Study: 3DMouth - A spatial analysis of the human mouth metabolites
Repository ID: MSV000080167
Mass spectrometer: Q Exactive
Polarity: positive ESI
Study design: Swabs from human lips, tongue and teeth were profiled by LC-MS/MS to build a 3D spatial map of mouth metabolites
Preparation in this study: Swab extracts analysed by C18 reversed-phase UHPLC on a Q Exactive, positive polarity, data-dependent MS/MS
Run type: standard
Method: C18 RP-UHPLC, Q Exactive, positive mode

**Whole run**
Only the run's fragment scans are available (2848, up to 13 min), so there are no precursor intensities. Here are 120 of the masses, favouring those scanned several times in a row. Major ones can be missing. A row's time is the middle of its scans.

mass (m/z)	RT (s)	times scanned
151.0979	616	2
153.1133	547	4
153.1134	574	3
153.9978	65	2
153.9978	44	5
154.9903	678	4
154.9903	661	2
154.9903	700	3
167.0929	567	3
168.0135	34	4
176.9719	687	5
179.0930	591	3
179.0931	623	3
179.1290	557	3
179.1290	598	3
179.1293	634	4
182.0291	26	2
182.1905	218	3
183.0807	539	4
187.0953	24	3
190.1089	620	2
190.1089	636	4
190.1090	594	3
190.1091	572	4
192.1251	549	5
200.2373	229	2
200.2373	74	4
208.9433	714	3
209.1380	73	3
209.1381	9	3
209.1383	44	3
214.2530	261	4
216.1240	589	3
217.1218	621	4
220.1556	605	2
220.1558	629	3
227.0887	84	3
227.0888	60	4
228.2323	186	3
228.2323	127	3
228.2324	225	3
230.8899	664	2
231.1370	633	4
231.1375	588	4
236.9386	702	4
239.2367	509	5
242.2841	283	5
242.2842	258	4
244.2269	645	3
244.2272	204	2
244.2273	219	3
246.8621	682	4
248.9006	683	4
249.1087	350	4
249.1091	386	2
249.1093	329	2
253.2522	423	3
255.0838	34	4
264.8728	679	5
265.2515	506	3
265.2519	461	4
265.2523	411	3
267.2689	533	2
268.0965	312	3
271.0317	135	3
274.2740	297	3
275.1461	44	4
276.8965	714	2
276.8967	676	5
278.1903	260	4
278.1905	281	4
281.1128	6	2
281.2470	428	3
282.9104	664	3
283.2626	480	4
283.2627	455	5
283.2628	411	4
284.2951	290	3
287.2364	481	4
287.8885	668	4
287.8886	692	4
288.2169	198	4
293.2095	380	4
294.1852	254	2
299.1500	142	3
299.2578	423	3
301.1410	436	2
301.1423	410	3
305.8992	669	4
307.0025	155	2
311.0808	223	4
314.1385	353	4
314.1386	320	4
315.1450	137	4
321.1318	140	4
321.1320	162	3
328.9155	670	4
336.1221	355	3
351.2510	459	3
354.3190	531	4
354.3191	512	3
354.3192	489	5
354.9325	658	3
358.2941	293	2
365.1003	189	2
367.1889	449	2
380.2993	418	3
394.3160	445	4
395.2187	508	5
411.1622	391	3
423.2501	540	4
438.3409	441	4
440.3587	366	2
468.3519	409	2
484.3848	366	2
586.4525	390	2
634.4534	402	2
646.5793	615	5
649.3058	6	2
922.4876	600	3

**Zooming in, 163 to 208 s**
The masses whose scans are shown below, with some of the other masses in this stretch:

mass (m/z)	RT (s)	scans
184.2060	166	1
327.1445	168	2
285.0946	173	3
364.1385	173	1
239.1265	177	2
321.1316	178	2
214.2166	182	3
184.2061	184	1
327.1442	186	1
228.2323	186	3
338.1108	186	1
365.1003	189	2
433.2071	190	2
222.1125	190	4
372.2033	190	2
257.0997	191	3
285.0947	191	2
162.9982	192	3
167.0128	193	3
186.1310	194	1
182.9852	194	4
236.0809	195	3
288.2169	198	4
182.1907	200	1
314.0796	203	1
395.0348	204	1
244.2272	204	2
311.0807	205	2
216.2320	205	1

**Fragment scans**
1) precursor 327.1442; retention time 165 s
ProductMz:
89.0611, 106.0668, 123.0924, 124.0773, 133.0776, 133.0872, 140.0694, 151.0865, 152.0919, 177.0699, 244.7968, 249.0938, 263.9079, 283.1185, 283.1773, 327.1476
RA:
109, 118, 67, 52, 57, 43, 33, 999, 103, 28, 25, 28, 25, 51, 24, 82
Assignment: Ion formula probably C14H24NaO7+. The call may need more than this one scan. Much of the strong signal is not assigned to this ion.

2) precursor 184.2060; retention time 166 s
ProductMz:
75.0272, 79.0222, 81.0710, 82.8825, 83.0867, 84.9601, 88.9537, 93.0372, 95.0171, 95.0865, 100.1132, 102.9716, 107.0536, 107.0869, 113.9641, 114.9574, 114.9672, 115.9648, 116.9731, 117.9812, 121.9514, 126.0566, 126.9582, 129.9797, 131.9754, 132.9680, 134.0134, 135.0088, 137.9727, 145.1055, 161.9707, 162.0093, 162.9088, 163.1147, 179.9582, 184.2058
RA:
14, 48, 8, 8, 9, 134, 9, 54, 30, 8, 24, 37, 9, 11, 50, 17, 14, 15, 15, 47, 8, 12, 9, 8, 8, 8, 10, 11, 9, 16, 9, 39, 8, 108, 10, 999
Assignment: Ion formula probably C12H26N+. Possibly formed in the source.

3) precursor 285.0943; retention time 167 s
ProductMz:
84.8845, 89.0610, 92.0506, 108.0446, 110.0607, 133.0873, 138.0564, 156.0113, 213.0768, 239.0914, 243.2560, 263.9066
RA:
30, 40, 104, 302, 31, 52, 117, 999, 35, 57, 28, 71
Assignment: Low-mass fragments fit 138.0564 C7H8NO2+, 92.0506 C6H6N+. No confident formula. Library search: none.

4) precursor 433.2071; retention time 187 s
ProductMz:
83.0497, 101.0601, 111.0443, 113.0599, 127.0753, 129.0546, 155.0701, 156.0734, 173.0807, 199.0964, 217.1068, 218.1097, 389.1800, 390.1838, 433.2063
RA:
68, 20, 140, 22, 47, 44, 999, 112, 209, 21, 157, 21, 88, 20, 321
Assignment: Tentatively 1,4,7,14,17,20-hexaoxacyclohexacosane-8,13,21,26-tetrone, O=C1CCCCC(=O)OCCOCCOC(=O)CCCCC(=O)OCCOCCO1 (C20H32O10, [M+H]+). (p = 0.67). Class: Carboxylic acids and derivatives.
Peaks: m/z 83.0497 C5H7O+; m/z 111.0443 C6H7O2+; m/z 127.0753 C7H11O2+; m/z 129.0546 C6H9O3+; m/z 155.0701 C8H11O3+; m/z 173.0807 C8H13O4+; m/z 217.1068 C10H17O5+; m/z 389.1800 C18H29O9+ loss of C2H4O; m/z 433.2063 C20H33O10+ precursor
Candidates for C20H32O10 [M+H]+, with the chance of each: 1,4,7,14,17,20-hexaoxacyclohexacosane-8,13,21,26-tetrone, O=C1CCCCC(=O)OCCOCCOC(=O)CCCCC(=O)OCCOCCO1 67%; something else 33%

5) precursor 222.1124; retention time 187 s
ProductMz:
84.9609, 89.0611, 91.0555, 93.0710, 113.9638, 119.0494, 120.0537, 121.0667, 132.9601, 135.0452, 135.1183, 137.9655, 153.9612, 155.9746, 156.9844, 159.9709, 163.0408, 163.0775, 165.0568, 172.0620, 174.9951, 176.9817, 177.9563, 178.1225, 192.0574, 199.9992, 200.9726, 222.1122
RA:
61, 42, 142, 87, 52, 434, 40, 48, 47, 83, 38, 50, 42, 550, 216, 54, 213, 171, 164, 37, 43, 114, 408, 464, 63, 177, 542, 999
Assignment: Ion formula C12H16NO3+; adduct and structure open.

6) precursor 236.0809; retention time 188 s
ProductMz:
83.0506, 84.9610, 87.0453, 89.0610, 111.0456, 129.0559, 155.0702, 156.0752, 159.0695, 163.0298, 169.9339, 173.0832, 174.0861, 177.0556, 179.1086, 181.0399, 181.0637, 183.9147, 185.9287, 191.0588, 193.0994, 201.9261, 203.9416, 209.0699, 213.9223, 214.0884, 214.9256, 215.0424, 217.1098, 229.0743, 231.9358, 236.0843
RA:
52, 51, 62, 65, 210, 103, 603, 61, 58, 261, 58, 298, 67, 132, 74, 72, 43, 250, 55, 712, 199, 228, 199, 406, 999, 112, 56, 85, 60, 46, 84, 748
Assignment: Losses from the precursor: HCN to 209.0699, CH3NO to 191.0588. Low-mass fragments fit 111.0456 C6H7O2+, 89.0610 C4H9O2+, 87.0453 C4H7O2+, 83.0506 C5H7O+. No confident formula. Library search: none.

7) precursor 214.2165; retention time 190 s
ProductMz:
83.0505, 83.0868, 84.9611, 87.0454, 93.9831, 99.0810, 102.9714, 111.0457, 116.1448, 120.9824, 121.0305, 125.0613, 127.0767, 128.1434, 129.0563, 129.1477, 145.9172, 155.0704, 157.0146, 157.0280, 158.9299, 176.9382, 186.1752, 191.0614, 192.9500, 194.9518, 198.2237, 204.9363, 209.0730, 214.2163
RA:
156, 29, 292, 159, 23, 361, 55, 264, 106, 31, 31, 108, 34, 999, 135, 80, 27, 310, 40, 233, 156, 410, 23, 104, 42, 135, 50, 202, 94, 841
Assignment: Ion C13H28NO+, likely [M+H]+ of C13H27NO; structure open. Much of the strong signal is not assigned to this ion.

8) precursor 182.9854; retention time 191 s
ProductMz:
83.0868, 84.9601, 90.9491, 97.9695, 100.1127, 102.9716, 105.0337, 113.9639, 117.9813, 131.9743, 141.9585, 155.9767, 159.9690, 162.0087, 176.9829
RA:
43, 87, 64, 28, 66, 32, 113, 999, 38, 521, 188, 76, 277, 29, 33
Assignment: Likely inorganic or metal-containing ion. (p = 0.80)

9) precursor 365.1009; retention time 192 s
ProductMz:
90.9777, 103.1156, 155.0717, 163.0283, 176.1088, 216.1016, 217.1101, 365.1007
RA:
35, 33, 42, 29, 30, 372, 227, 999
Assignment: Ion formula probably C19H18NaO6+. A better scan would help confirm this.

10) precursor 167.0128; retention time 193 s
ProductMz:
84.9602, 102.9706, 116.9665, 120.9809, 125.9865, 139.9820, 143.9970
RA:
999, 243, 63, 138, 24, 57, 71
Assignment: Likely inorganic or metal-containing ion. (p = 0.80)

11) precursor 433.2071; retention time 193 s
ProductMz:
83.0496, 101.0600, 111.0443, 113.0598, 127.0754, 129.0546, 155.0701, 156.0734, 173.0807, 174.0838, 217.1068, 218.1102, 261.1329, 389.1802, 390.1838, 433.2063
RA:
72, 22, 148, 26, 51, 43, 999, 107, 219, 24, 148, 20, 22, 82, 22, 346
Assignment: Tentatively 1,4,7,14,17,20-hexaoxacyclohexacosane-8,13,21,26-tetrone, O=C1CCCCC(=O)OCCOCCOC(=O)CCCCC(=O)OCCOCCO1 (C20H32O10, [M+H]+). (p = 0.67). Class: Carboxylic acids and derivatives.
Peaks: m/z 83.0496 C5H7O+; m/z 111.0443 C6H7O2+; m/z 127.0754 C7H11O2+; m/z 129.0546 C6H9O3+; m/z 155.0701 C8H11O3+; m/z 173.0807 C8H13O4+; m/z 217.1068 C10H17O5+; m/z 389.1802 C18H29O9+ loss of C2H4O; m/z 433.2063 C20H33O10+ precursor
Candidates for C20H32O10 [M+H]+, with the chance of each: 1,4,7,14,17,20-hexaoxacyclohexacosane-8,13,21,26-tetrone, O=C1CCCCC(=O)OCCOCCOC(=O)CCCCC(=O)OCCOCCO1 67%; something else 33%

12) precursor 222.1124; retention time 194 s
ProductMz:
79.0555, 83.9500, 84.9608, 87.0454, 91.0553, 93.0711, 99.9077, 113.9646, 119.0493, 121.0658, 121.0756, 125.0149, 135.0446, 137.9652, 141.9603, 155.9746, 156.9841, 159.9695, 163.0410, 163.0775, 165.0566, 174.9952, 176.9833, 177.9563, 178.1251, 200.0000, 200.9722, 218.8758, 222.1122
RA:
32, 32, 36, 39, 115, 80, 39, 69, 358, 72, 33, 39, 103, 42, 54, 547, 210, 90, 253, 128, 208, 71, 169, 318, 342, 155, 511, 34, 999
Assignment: Ion formula C12H16NO3+; adduct and structure open.

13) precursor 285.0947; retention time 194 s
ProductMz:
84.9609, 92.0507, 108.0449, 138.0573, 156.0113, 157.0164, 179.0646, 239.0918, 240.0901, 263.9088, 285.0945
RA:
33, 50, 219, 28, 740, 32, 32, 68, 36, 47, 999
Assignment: Ion formula probably C11H18NaO7+. Another ion of the same compound would help confirm this.

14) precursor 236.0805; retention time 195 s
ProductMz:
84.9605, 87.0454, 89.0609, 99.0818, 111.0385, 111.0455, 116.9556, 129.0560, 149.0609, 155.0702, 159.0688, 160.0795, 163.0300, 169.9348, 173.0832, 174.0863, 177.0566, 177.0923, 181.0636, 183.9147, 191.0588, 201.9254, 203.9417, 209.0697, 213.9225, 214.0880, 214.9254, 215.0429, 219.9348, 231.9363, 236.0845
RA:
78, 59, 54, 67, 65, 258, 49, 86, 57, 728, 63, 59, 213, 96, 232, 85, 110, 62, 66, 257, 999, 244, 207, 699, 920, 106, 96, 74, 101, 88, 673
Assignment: Losses from the precursor: HCN to 209.0697, CH3NO to 191.0588. Low-mass fragments fit 111.0455 C6H7O2+, 99.0818 C6H11O+, 89.0609 C4H9O2+, 87.0454 C4H7O2+. No confident formula. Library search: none.

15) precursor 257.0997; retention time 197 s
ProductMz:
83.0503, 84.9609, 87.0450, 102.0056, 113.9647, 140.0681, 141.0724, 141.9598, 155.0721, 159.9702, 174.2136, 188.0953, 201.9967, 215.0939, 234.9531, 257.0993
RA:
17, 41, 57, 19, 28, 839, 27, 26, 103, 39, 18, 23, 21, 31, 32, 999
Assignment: Ion formula probably C10H18NaO6+. Another ion of the same compound would help confirm this.

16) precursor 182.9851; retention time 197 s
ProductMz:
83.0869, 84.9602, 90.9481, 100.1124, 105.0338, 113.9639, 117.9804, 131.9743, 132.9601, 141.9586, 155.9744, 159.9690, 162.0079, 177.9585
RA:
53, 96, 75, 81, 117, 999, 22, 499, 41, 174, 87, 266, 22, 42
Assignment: Likely inorganic or metal-containing ion. (p = 0.80)

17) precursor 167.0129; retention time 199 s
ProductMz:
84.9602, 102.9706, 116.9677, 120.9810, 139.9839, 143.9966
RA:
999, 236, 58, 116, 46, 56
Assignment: Likely inorganic or metal-containing ion. (p = 0.80)

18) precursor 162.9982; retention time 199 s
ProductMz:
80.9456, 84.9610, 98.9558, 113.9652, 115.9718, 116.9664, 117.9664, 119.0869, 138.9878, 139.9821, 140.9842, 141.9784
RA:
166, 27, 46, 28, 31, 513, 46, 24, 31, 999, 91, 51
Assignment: Likely inorganic or metal-containing ion. (p = 0.80)

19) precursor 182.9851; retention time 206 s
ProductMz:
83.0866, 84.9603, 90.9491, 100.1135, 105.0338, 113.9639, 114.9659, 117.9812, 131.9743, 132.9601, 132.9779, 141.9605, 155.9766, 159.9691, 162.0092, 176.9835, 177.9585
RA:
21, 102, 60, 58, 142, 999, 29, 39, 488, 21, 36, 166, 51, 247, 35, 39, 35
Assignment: Likely inorganic or metal-containing ion. (p = 0.80)

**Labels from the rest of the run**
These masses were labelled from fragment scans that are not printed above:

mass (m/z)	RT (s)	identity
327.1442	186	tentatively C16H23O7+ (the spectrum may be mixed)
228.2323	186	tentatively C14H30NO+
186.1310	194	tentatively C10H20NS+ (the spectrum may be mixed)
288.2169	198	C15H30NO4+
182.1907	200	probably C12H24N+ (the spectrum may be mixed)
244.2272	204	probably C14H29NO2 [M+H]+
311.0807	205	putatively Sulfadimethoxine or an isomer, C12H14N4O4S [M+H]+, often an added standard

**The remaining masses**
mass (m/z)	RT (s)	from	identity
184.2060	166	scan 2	tentatively C12H26N+
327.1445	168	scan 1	tentatively C14H24NaO7+ (the spectrum may be mixed)
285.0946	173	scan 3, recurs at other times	unknown (perhaps background, or a peak's tail)
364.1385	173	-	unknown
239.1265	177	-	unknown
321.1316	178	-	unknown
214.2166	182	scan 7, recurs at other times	probably C13H27NO [M+H]+ (the spectrum may be mixed) (perhaps background, or a peak's tail)
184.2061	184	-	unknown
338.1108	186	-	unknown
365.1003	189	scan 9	tentatively C19H18NaO6+
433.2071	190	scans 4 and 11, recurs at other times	tentatively 1,4,7,14,17,20-hexaoxacyclohexacosane-8,13,21,26-tetrone, C20H32O10 [M+H]+, usually a lab contaminant (perhaps background, or a peak's tail)
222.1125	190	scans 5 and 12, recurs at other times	probably C12H16NO3+ (perhaps background, or a peak's tail)
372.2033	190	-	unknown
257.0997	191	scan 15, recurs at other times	tentatively C10H18NaO6+ (perhaps background, or a peak's tail)
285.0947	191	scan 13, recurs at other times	tentatively C11H18NaO7+ (perhaps background, or a peak's tail)
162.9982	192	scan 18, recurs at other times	probably an inorganic or metal-containing ion (perhaps background, or a peak's tail)
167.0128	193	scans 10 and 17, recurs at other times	probably an inorganic or metal-containing ion (perhaps background, or a peak's tail)
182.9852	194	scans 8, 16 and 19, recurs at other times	probably an inorganic or metal-containing ion (perhaps background, or a peak's tail)
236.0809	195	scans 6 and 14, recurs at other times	unknown (perhaps background, or a peak's tail)
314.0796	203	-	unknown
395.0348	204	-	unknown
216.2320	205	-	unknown